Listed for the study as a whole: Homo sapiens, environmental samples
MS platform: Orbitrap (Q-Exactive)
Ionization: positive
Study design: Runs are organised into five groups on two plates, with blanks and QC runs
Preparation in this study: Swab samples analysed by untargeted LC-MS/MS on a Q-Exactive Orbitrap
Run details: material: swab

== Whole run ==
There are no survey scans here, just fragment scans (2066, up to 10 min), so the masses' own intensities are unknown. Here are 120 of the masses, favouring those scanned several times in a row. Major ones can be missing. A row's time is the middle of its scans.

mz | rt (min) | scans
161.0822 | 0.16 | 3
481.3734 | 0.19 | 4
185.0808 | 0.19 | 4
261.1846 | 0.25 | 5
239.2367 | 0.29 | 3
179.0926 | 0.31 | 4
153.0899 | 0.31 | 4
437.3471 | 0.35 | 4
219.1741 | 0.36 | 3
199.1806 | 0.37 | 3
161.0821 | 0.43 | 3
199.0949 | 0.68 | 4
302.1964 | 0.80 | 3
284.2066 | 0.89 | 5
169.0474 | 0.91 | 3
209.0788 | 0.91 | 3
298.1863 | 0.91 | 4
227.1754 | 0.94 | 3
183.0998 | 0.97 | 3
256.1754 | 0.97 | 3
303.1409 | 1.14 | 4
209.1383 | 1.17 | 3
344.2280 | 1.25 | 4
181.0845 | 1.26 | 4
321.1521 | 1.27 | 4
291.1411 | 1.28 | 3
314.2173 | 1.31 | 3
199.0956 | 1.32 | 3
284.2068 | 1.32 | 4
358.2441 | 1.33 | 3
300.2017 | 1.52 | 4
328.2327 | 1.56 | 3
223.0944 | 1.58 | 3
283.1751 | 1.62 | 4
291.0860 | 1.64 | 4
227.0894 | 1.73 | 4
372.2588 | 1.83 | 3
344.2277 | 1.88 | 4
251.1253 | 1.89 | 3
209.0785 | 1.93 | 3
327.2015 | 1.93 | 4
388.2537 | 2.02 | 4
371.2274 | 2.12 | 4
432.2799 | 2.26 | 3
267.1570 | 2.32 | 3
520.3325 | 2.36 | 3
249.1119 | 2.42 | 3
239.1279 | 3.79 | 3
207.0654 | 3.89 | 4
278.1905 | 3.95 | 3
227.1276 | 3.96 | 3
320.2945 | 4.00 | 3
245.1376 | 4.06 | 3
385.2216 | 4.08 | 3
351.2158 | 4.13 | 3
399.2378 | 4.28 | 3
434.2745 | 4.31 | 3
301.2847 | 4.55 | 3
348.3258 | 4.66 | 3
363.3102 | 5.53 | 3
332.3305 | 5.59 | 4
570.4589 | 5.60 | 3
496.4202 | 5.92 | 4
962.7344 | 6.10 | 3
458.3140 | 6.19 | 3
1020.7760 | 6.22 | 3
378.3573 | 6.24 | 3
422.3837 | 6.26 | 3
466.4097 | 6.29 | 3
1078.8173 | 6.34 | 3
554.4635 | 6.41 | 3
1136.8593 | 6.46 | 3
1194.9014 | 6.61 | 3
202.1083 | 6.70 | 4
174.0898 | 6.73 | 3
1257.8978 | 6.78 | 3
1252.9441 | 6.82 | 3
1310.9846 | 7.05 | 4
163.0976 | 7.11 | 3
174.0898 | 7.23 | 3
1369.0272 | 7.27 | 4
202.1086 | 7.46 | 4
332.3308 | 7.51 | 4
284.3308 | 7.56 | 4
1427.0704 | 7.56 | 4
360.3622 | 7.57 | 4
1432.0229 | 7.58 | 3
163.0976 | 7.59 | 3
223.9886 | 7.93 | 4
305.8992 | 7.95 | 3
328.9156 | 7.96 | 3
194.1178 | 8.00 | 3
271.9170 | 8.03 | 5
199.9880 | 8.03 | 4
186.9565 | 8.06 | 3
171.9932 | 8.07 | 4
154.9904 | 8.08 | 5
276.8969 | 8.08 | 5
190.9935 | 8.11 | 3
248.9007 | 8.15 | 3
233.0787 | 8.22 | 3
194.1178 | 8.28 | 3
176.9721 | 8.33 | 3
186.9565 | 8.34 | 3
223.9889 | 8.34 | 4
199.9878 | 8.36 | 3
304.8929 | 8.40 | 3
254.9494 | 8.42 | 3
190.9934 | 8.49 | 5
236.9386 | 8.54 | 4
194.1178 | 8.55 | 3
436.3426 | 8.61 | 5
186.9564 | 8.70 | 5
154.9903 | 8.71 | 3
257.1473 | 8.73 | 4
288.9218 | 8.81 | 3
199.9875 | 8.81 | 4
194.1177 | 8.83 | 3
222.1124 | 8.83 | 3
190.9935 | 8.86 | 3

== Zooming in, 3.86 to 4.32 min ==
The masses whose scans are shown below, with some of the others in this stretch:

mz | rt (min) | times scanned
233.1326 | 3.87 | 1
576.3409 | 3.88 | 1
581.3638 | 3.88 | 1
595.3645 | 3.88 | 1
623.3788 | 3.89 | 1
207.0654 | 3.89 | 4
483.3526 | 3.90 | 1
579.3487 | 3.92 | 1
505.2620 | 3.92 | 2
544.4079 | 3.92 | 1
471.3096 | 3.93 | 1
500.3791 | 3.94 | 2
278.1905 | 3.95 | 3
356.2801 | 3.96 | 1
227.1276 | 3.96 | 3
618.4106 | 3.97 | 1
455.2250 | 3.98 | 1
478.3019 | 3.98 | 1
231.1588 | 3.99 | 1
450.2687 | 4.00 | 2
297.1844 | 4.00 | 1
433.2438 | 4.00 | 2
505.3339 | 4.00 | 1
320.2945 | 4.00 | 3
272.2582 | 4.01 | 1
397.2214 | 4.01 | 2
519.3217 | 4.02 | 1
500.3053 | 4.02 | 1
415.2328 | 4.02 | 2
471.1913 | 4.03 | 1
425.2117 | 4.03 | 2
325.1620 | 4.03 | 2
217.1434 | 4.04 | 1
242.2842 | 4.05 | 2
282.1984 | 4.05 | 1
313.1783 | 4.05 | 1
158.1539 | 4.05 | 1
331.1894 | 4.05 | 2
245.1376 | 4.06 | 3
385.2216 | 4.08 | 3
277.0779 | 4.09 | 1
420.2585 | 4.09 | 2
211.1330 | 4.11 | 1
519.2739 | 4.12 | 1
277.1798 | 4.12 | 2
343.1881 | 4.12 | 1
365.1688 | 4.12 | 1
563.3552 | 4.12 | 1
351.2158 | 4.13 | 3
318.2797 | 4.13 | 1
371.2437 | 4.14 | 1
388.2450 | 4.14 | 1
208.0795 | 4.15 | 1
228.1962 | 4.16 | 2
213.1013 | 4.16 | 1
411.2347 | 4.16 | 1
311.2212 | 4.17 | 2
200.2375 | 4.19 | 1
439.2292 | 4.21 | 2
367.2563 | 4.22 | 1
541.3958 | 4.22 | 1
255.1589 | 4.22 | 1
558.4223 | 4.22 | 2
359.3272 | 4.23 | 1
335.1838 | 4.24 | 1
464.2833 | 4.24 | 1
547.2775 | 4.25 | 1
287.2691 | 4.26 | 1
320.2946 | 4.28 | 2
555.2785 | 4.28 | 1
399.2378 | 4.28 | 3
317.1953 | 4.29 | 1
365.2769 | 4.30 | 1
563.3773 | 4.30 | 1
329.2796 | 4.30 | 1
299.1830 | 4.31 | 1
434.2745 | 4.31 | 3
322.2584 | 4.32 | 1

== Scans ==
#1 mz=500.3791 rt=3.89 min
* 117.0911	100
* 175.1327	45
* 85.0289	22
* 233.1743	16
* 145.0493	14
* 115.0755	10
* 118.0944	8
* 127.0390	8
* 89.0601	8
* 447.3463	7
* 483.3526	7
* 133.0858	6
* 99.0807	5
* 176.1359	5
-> Likely PPG (8), CC(O)COC(C)COC(C)COC(C)COC(C)COC(C)COC(C)COC(C)CO (C24H50O9, [M+NH4]+). Confidence 0.74. Class: Organooxygen compounds.
Assigned peaks:
  85.0289 = C4H5O2+
  89.0601 = C4H9O2+ from *COC(C)CO
  99.0807 = C6H11O+
  115.0755 = C6H11O2+
  117.0911 = C6H13O2+
  127.0390 = C6H7O3+
  145.0493 = C6H9O4+
  175.1327 = C9H19O3+
  233.1743 = C12H25O4+
  483.3526 = C24H51O9+ (loss of NH3)
Structure candidates for C24H50O9 [M+NH4]+, most likely first:
  PPG (8), CC(O)COC(C)COC(C)COC(C)COC(C)COC(C)COC(C)COC(C)CO 0.74
  OCCCOCCCOCCCOCCCOCCCOCCCOCCCOCCCO 0.05
  CC(O)COC(C)COC(C)COC(C)COCC(C)OCC(C)OCC(C)OCC(C)O 0.04
  other 0.17

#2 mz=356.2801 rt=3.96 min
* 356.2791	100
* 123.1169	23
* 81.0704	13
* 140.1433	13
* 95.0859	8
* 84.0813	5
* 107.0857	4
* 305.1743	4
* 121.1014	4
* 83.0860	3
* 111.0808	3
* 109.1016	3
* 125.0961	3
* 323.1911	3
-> Ion formula probably C20H38NO4+. A better scan would help confirm this. Confidence 0.89.
Assigned peaks:
  81.0704 = C6H9+
  83.0860 = C6H11+
  95.0859 = C7H11+
  107.0857 = C8H11+
  109.1016 = C8H13+
  111.0808 = C7H11O+
  121.1014 = C9H13+
  123.1169 = C9H15+
  125.0961 = C8H13O+
  356.2791 = C20H38NO4+ precursor

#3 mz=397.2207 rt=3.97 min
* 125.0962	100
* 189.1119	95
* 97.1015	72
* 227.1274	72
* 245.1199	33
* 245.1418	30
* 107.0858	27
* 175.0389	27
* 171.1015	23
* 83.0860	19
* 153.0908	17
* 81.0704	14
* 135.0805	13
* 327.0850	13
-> By mass alone: 135.0805 C9H11O+, 125.0962 C8H13O+, 107.0858 C8H11+, 97.1015 C7H13+, 83.0860 C6H11+, 81.0704 C6H9+. Formula: undetermined. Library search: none.

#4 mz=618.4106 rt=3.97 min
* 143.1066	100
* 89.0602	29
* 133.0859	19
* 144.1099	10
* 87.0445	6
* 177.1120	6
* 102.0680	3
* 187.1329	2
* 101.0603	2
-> By mass alone: 89.0602 C4H9O2+, 87.0445 C4H7O2+. Candidate ion formulas, none certain: C34H56N3O7+ 0.15. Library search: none.

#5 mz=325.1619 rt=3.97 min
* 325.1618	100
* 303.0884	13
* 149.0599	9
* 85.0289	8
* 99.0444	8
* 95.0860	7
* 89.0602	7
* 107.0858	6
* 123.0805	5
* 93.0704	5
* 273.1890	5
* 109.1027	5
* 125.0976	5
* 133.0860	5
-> Ion formula probably C15H26NaO6+.

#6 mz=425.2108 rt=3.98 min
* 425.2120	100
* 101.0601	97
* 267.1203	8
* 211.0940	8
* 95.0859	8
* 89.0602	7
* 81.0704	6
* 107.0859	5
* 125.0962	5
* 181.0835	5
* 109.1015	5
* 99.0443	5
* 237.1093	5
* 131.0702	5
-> By mass alone: 125.0962 C8H13O+, 109.1015 C8H13+, 107.0859 C8H11+, 101.0601 C5H9O2+, 99.0443 C5H7O2+, 95.0859 C7H11+, 89.0602 C4H9O2+, 81.0704 C6H9+. Formula: undetermined. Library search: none.

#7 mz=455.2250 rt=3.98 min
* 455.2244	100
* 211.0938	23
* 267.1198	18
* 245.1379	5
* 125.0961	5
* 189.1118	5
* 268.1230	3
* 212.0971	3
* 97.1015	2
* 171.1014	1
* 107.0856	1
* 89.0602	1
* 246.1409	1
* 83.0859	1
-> Ion formula probably C21H36NaO9+.
Assigned peaks:
  89.0602 = C4H9O2+
  97.1015 = C7H13+
  107.0856 = C8H11+
  125.0961 = C8H13O+
  171.1014 = C9H15O3+
  189.1118 = C9H17O4+
  211.0938 = C9H16NaO4+
  245.1379 = C12H21O5+
  267.1198 = C12H20NaO5+
  455.2244 = C21H36NaO9+ precursor

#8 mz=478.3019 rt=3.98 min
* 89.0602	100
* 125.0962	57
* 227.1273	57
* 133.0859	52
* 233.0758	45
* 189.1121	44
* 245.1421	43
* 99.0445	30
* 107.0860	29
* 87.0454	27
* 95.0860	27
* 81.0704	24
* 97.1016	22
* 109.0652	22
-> Ion formula C23H44NO9+; adduct and structure open. A better scan would help confirm this. Confidence 0.91.
Assigned peaks:
  81.0704 = C6H9+
  89.0602 = C4H9O2+
  95.0860 = C7H11+
  97.1016 = C7H13+
  99.0445 = C5H7O2+
  107.0860 = C8H11+
  109.0652 = C7H9O+
  125.0962 = C8H13O+
  189.1121 = C9H17O4+
  227.1273 = C12H19O4+
  245.1421 = C15H19NO2+•

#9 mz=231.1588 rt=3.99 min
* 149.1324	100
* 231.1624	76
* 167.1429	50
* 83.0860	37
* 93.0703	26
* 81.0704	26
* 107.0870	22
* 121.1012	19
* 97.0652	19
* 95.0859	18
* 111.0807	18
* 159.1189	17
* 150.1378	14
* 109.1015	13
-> [M+H]+ of Dodecanedioic acid (C12H22O4); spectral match. C(CCCCCCC(=O)O)CCCC(=O)O Branching and double-bond position are not determined by this spectrum. (Lipids and lipid-like molecules / Fatty Acyls).
Assigned peaks:
  81.0704 = C6H9+
  83.0860 = C6H11+
  93.0703 = C7H9+
  95.0859 = C7H11+
  97.0652 = C6H9O+
  109.1015 = C8H13+
  111.0807 = C7H11O+
  121.1012 = C9H13+
  149.1324 = C11H17+
  167.1429 = C11H19O+ (loss of CH2O2 + H2O)

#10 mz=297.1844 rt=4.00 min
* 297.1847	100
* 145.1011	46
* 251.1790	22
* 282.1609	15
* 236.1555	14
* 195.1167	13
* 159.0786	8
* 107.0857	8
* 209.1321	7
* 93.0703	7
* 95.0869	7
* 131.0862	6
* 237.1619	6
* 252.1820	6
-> Ion formula C20H25O2+; adduct and structure open. Confidence 1.00. Class: Prenol lipids.
Assigned peaks:
  93.0703 = C7H9+
  107.0857 = C8H11+
  131.0862 = C10H11+
  145.1011 = C11H13+
  195.1167 = C15H15+
  209.1321 = C16H17+ (loss of C4H8O2)
  236.1555 = C18H20+•
  251.1790 = C19H23+ (loss of CH2O2)
  282.1609 = C19H22O2+•
  297.1847 = C20H25O2+ precursor

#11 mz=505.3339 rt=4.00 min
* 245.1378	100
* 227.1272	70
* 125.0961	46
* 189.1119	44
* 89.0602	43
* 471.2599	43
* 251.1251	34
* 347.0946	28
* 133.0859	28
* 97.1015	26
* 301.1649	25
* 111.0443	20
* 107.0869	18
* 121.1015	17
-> Comes out with scan 1, and the two masses fit one molecule, C24H50O9, as [M+NH4]+ there and [M+Na]+ here. Without that clue: By mass alone: 125.0961 C8H13O+, 121.1015 C9H13+, 111.0443 C6H7O2+, 97.1015 C7H13+, 89.0602 C4H9O2+. Formula: undetermined. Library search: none.

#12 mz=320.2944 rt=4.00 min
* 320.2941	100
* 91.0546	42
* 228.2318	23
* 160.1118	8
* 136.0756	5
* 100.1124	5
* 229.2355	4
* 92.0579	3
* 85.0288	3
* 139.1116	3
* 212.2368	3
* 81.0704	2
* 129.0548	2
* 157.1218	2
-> Likely formula C21H38NO ([M]+, ion C21H38NO+). Confidence 0.79. Class: Benzene and substituted derivatives. A better scan would help confirm this.
Assigned peaks:
  81.0704 = C6H9+
  91.0546 = C7H7+
  100.1124 = C6H14N+
  136.0756 = C8H10NO+
  139.1116 = C9H15O+
  160.1118 = C11H14N+
  212.2368 = C14H30N+
  228.2318 = C14H30NO+ (loss of C7H8)
  320.2941 = C21H38NO+ precursor
Structure candidates for C21H38NO [M]+, most likely first:
  benzyl-(2-hydroxydodecyl)-dimethylazanium, CCCCCCCCCCC(O)C[N+](C)(C)Cc1ccccc1 0.12
  other 0.88

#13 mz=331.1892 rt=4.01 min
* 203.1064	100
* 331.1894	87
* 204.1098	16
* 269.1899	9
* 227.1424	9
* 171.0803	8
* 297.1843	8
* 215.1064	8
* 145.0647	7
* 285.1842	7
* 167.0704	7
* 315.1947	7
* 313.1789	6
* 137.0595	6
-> Tentatively 15-Hydroxy-7-oxodehydroabietic acid, CC(C)(O)c1ccc2c(c1)C(=O)CC1C(C)(C(=O)O)CCCC21C (C20H26O4, [M+H]+). Confidence 0.60. Class: Prenol lipids.
Assigned peaks:
  137.0595 = C8H9O2+
  145.0647 = C10H9O+
  167.0704 = C9H11O3+
  171.0803 = C12H11O+
  203.1064 = C13H15O2+
  215.1064 = C14H15O2+
  227.1424 = C16H19O+
  269.1899 = C19H25O+ (loss of CH2O3)
  285.1842 = C19H25O2+ (loss of CH2O2)
  313.1789 = C20H25O3+ (loss of H2O)
  331.1894 = C20H27O4+ precursor
Structure candidates for C20H26O4 [M+H]+, most likely first:
  15-Hydroxy-7-oxodehydroabietic acid, CC(C)(O)c1ccc2c(c1)C(=O)CC1C(C)(C(=O)O)CCCC21C 0.60
  other 0.40

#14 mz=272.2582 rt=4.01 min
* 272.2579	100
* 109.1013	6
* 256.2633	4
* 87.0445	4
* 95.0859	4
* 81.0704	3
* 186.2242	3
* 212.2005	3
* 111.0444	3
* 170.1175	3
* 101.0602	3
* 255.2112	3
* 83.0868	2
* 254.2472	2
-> Ion formula C16H34NO2+; adduct and structure open.

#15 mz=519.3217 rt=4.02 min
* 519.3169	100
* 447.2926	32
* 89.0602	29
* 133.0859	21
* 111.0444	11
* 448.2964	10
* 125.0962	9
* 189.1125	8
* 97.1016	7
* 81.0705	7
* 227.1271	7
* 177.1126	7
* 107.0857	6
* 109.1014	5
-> By mass alone: 125.0962 C8H13O+, 111.0444 C6H7O2+, 109.1014 C8H13+, 107.0857 C8H11+, 97.1016 C7H13+, 89.0602 C4H9O2+, 81.0705 C6H9+. Formula: undetermined. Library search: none.

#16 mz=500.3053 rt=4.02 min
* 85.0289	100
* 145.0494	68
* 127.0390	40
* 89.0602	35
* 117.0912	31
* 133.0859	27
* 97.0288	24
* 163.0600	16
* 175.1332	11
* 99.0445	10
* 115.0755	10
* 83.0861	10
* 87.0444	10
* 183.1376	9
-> Likely formula C22H42O11 ([M+NH4]+, ion C22H46NO11+). Confidence 0.98.
Assigned peaks:
  83.0861 = C6H11+
  85.0289 = C4H5O2+
  87.0444 = C4H7O2+
  89.0602 = C4H9O2+
  97.0288 = C5H5O2+
  99.0445 = C5H7O2+
  115.0755 = C6H11O2+
  117.0912 = C6H13O2+
  127.0390 = C6H7O3+
  145.0494 = C6H9O4+
  163.0600 = C6H11O5+
  175.1332 = C9H19O3+
  183.1376 = C11H19O2+

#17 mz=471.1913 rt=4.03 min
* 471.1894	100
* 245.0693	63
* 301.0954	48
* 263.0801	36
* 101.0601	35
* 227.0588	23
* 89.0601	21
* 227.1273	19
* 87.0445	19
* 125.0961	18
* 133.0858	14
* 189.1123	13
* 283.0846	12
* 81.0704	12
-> By mass alone: 125.0961 C8H13O+, 101.0601 C5H9O2+, 89.0601 C4H9O2+, 87.0445 C4H7O2+, 81.0704 C6H9+. Formula: undetermined. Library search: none.

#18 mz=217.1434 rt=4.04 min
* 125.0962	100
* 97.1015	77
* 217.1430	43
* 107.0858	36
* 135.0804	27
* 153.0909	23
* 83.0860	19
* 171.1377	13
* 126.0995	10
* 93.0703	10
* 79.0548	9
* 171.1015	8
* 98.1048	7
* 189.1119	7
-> Tentatively azelaic acid monoethyl ester, CCOC(=O)CCCCCCCC(=O)O (C11H20O4, [M+H]+). Confidence 0.55.
Assigned peaks:
  79.0548 = C6H7+
  83.0860 = C6H11+
  93.0703 = C7H9+
  97.1015 = C7H13+
  107.0858 = C8H11+
  125.0962 = C8H13O+ (loss of C3H8O3)
  135.0804 = C9H11O+
  153.0909 = C9H13O2+
  171.1015 = C9H15O3+ (loss of C2H6O)
  171.1377 = C10H19O2+ (loss of CH2O2)
  189.1119 = C9H17O4+ (loss of C2H4)
  217.1430 = C11H21O4+ precursor
Structure candidates for C11H20O4 [M+H]+, most likely first:
  azelaic acid monoethyl ester, CCOC(=O)CCCCCCCC(=O)O 0.55
  Undecanedioic acid, O=C(O)CCCCCCCCCC(=O)O 0.03
  other 0.42

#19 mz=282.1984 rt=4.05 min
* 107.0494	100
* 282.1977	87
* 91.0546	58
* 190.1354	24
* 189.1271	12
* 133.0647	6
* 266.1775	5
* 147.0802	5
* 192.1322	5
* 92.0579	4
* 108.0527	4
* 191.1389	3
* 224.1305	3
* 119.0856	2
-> By mass alone: 91.0546 C7H7+. Formula: undetermined. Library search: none.

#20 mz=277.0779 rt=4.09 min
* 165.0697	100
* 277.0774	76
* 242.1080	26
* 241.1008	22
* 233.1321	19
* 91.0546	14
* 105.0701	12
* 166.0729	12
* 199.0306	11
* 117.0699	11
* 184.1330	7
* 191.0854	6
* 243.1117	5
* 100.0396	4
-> Tentatively (2-Chlorophenyl)diphenylmethanol, OC(c1ccccc1)(c1ccccc1)c1ccccc1Cl (C19H15ClO, [M+H-H2O]+). Confidence 0.69. Class: Triphenyl compounds.
Assigned peaks:
  91.0546 = C7H7+
  105.0701 = C8H9+
  117.0699 = C9H9+
  165.0697 = C13H9+
  191.0854 = C15H11+ (loss of C4H3Cl)
  199.0306 = C13H8Cl+ (loss of C6H6)
  241.1008 = C19H13+ (loss of HCl)
  242.1080 = C19H14+•
  277.0774 = C19H14Cl+ precursor
Structure candidates for C19H15ClO [M+H-H2O]+, most likely first:
  (2-Chlorophenyl)diphenylmethanol, OC(c1ccccc1)(c1ccccc1)c1ccccc1Cl 0.69
  (4-chlorophenyl)-diphenylmethanol, OC(c1ccccc1)(c1ccccc1)c1ccc(Cl)cc1 0.03
  other 0.28

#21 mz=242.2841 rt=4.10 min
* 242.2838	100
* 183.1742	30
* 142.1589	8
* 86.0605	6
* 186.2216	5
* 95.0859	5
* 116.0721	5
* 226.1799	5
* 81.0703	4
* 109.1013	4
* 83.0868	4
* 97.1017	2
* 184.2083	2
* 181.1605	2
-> Ion formula C16H36N+; adduct and structure open. A better scan would help confirm this.

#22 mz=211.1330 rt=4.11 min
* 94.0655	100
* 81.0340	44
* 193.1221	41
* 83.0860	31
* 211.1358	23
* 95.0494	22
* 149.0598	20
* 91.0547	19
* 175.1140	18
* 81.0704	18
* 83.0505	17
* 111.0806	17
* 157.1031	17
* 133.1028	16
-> Likely formula C12H18O3 ([M+H]+, ion C12H19O3+). Confidence 0.92.
Assigned peaks:
  81.0340 = C5H5O+
  81.0704 = C6H9+
  83.0860 = C6H11+
  91.0547 = C7H7+
  95.0494 = C6H7O+
  111.0806 = C7H11O+
  149.0598 = C9H9O2+
  193.1221 = C12H17O2+ (loss of H2O)

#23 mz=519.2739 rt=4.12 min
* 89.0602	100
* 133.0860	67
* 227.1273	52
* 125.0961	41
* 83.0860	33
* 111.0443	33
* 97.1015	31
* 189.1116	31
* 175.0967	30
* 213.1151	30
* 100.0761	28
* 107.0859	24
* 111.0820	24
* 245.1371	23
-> By mass alone: 125.0961 C8H13O+, 111.0443 C6H7O2+, 107.0859 C8H11+, 100.0761 C5H10NO+, 97.1015 C7H13+, 89.0602 C4H9O2+, 83.0860 C6H11+. Formula: undetermined. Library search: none.

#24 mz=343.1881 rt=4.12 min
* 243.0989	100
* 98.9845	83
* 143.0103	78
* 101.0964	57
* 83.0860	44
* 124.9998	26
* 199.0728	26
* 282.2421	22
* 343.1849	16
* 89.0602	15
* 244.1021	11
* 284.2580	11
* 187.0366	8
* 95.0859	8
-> Tentatively bis(2-butoxyethyl) 2-hydroxyethyl phosphate, CCCCOCCOP(=O)(OCCO)OCCOCCCC (C14H31O7P, [M+H]+). Confidence 0.61. Class: Organic phosphoric acids and derivatives.
Assigned peaks:
  83.0860 = C6H11+
  89.0602 = C4H9O2+
  95.0859 = C7H11+
  98.9845 = H4O4P+
  101.0964 = C6H13O+
  124.9998 = C2H6O4P+
  143.0103 = C2H8O5P+
  187.0366 = C4H12O6P+
  199.0728 = C6H16O5P+
  243.0989 = C8H20O6P+
  343.1849 = C14H32O7P+ precursor
Structure candidates for C14H31O7P [M+H]+, most likely first:
  bis(2-butoxyethyl) 2-hydroxyethyl phosphate, CCCCOCCOP(=O)(OCCO)OCCOCCCC 0.61
  CCCCOCCOCCOP(=O)(O)OCCOCCCC (in silico) 0.05
  other 0.34

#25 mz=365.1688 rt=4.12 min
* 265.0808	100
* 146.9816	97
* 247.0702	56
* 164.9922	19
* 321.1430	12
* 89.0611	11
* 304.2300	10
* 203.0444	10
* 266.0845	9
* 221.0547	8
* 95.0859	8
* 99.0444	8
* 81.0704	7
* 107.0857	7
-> Appears at about the same time as scan 24, and together they fit one molecule, C14H31O7P, as [M+H]+ there and [M+Na]+ here. From this scan alone: By mass alone: 107.0857 C8H11+, 99.0444 C5H7O2+, 95.0859 C7H11+, 81.0704 C6H9+. Formula: undetermined. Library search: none.

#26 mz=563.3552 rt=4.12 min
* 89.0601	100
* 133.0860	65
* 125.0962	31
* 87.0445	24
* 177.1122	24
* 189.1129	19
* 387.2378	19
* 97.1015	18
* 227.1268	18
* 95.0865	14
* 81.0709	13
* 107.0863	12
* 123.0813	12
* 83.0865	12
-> Ion formula probably C30H52NaO8+. This ion alone may not settle the call. Confidence 0.85.
Assigned peaks:
  81.0709 = C6H9+
  83.0865 = C6H11+
  87.0445 = C4H7O2+
  95.0865 = C7H11+
  97.1015 = C7H13+
  107.0863 = C8H11+
  123.0813 = C8H11O+
  125.0962 = C8H13O+
  189.1129 = C9H17O4+
  227.1268 = C12H19O4+
  387.2378 = C20H35O7+

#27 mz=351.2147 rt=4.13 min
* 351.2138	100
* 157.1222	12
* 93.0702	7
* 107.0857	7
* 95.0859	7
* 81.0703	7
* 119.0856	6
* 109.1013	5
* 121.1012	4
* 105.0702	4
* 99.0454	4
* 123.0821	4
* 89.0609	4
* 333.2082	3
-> By mass alone: 121.1012 C9H13+, 119.0856 C9H11+, 109.1013 C8H13+, 107.0857 C8H11+, 105.0702 C8H9+, 95.0859 C7H11+, 93.0702 C7H9+, 81.0703 C6H9+. Formula: undetermined. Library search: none.

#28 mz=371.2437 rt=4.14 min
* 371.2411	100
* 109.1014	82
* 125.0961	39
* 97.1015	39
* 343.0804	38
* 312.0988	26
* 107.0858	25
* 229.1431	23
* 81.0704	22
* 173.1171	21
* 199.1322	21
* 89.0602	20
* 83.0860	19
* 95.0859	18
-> Ion formula probably C20H35O6+. A better scan would help confirm this. Confidence 0.77.
Assigned peaks:
  81.0704 = C6H9+
  83.0860 = C6H11+
  89.0602 = C4H9O2+
  95.0859 = C7H11+
  97.1015 = C7H13+
  107.0858 = C8H11+
  109.1014 = C8H13+
  125.0961 = C8H13O+
  173.1171 = C9H17O3+
  199.1322 = C11H19O3+
  229.1431 = C12H21O4+
  371.2411 = C20H35O6+ precursor

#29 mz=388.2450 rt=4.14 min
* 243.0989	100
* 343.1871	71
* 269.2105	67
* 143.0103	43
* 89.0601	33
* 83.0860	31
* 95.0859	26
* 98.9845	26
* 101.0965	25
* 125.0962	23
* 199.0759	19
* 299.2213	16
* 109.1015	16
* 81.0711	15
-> Likely formula C16H35O7P ([M+NH4]+, ion C16H39NO7P+). A better scan would help confirm this. Confidence 0.74.
Assigned peaks:
  83.0860 = C6H11+
  89.0601 = C4H9O2+
  95.0859 = C7H11+
  98.9845 = H4O4P+
  101.0965 = C6H13O+
  109.1015 = C8H13+
  125.0962 = C8H13O+
  143.0103 = C2H8O5P+
  243.0989 = C8H20O6P+
  343.1871 = C14H32O7P+ (loss of C2H7N)

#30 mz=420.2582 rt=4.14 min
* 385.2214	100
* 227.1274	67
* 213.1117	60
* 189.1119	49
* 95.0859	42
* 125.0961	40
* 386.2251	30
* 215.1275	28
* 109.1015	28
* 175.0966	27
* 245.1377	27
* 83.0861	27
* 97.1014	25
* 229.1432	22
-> Ion formula probably C20H38NO8+.
Assigned peaks:
  83.0861 = C6H11+
  95.0859 = C7H11+
  97.1014 = C7H13+
  109.1015 = C8H13+
  125.0961 = C8H13O+
  175.0966 = C8H15O4+
  189.1119 = C9H17O4+
  213.1117 = C11H17O4+
  215.1275 = C11H19O4+
  227.1274 = C12H19O4+
  229.1432 = C12H21O4+
  245.1377 = C12H21O5+
  385.2214 = C20H33O7+ (loss of H2O + NH3)

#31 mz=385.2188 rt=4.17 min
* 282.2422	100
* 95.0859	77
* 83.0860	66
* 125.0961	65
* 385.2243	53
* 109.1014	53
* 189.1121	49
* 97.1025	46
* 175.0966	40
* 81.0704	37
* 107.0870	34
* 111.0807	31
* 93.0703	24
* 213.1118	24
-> By mass alone: 125.0961 C8H13O+, 111.0807 C7H11O+, 109.1014 C8H13+, 95.0859 C7H11+, 93.0703 C7H9+, 83.0860 C6H11+, 81.0704 C6H9+. Formula: undetermined. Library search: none.

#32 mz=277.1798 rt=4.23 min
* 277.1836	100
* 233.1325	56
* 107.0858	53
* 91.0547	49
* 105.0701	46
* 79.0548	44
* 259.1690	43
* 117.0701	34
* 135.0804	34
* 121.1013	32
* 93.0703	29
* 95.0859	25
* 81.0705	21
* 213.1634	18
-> Precursor loses H2O to 259.1690, CH2O2 + H2O to 213.1634. By mass alone: 121.1013 C9H13+, 117.0701 C9H9+, 107.0858 C8H11+, 105.0701 C8H9+, 95.0859 C7H11+, 93.0703 C7H9+, 91.0547 C7H7+, 81.0705 C6H9+, 79.0548 C6H7+. Formula: undetermined. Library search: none.

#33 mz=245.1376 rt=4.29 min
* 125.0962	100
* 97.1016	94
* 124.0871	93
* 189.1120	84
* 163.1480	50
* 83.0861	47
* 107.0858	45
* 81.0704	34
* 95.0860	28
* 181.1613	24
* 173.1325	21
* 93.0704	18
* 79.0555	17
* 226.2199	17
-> Precursor loses C6H10O5 to 83.0861. By mass alone: 173.1325 C13H17+, 125.0962 C8H13O+, 124.0871 C6H10N3+, 107.0858 C8H11+, 97.1016 C7H13+, 95.0860 C7H11+, 93.0704 C7H9+, 83.0861 C6H11+, 81.0704 C6H9+. Formula: undetermined. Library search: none.

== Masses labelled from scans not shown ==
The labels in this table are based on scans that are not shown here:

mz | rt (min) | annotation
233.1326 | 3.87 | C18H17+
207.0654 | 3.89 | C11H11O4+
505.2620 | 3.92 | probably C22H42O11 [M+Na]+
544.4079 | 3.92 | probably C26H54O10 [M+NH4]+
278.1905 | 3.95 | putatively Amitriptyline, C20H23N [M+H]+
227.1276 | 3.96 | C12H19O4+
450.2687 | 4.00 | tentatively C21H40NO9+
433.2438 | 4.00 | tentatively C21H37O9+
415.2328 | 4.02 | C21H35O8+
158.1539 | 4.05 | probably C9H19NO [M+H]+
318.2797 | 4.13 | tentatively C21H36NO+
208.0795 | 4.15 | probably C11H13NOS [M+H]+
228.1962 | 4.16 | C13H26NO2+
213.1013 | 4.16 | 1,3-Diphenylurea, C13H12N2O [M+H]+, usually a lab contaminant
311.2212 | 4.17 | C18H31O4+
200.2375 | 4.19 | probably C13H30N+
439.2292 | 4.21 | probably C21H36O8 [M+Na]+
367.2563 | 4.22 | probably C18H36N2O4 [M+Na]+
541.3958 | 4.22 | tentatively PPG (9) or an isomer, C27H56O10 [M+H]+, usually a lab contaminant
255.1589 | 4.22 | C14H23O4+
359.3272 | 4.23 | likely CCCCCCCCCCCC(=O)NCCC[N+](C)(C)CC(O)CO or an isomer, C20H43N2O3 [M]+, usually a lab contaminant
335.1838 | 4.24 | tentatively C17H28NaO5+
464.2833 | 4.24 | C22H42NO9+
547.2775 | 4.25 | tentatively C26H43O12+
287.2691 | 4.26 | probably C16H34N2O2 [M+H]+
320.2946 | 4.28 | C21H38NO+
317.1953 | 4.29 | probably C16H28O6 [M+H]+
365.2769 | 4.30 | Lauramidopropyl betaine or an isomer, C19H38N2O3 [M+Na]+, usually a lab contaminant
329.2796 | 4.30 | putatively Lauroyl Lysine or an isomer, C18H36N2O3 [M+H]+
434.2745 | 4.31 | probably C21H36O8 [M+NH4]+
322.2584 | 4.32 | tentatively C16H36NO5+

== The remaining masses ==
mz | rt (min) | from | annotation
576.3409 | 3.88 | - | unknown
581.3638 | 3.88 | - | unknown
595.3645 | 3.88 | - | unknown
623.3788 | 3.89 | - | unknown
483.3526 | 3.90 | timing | probably [M+H]+ of the molecule that gives 500.3791 (likely PPG (8)), usually a lab contaminant
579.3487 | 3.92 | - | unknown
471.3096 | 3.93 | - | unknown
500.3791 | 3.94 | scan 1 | likely PPG (8), C24H50O9 [M+NH4]+, usually a lab contaminant
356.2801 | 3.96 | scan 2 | tentatively C20H38NO4+
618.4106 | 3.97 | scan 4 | unknown
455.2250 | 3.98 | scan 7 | tentatively C21H36NaO9+
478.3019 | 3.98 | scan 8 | probably C23H44NO9+
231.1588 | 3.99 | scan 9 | putatively Dodecanedioic acid or an isomer, C12H22O4 [M+H]+
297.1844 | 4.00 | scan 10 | C20H25O2+
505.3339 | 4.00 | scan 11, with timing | probably [M+Na]+ of the molecule that gives 500.3791 (likely PPG (8)), usually a lab contaminant
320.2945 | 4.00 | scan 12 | probably C21H38NO [M]+
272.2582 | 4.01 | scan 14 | probably C16H34NO2+
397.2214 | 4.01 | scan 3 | unknown
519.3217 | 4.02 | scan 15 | unknown
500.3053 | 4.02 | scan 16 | probably C22H42O11 [M+NH4]+
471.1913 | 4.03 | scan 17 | unknown
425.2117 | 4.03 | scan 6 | unknown
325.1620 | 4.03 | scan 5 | tentatively C15H26NaO6+
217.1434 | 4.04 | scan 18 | tentatively azelaic acid monoethyl ester, C11H20O4 [M+H]+
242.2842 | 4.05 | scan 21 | probably C16H36N+
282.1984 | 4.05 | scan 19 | unknown
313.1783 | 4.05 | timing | probably [M+H-H2O]+ of the molecule that gives 331.1894 (tentatively 15-Hydroxy-7-oxodehydroabietic acid)
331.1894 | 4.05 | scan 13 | tentatively 15-Hydroxy-7-oxodehydroabietic acid, C20H26O4 [M+H]+
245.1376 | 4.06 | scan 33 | unknown
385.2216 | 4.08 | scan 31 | unknown
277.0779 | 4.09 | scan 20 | tentatively (2-Chlorophenyl)diphenylmethanol, C19H15ClO [M+H-H2O]+
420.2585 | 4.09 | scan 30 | tentatively C20H38NO8+
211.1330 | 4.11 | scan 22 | probably C12H18O3 [M+H]+
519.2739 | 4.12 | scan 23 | unknown
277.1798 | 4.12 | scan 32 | unknown
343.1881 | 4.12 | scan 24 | tentatively bis(2-butoxyethyl) 2-hydroxyethyl phosphate, C14H31O7P [M+H]+, usually a lab contaminant
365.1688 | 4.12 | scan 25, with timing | probably [M+Na]+ of the molecule that gives 343.1881 (tentatively bis(2-butoxyethyl) 2-hydroxyethyl phosphate), usually a lab contaminant
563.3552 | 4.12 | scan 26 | tentatively C30H52NaO8+
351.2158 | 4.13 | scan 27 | unknown
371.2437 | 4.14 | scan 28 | tentatively C20H35O6+
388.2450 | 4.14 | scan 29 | probably C16H35O7P [M+NH4]+
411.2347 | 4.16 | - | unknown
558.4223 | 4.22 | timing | probably [M+NH4]+ of the molecule that gives 541.3958 (tentatively PPG (9) or an isomer), usually a lab contaminant
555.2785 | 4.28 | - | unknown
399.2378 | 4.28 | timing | probably [M+H-H2O]+ of the molecule that gives 434.2745 (C21H36O8)
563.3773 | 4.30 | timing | probably [M+Na]+ of the molecule that gives 541.3958 (tentatively PPG (9) or an isomer), usually a lab contaminant
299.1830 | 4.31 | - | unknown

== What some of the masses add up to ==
- At 3.94 min, 3 masses probably come from one molecule, likely PPG (8) (C24H50O9), usually a lab contaminant: 500.3791 [M+NH4]+, 483.3526 [M+H]+ and 505.3339 [M+Na]+.
- At 4.05 min, 2 masses probably come from one molecule, tentatively 15-Hydroxy-7-oxodehydroabietic acid (C20H26O4): 331.1894 [M+H]+ and 313.1783 [M+H-H2O]+.
- At 4.12 min, 2 masses probably come from one molecule, tentatively bis(2-butoxyethyl) 2-hydroxyethyl phosphate (C14H31O7P), usually a lab contaminant: 343.1881 [M+H]+ and 365.1688 [M+Na]+.
- At 4.22 min, 3 masses probably come from one molecule, tentatively PPG (9) or an isomer (C27H56O10), usually a lab contaminant: 541.3958 [M+H]+, 563.3773 [M+Na]+ and 558.4223 [M+NH4]+.
- At 4.31 min, 2 masses probably come from one molecule, C21H36O8: 434.2745 [M+NH4]+ and 399.2378 [M+H-H2O]+.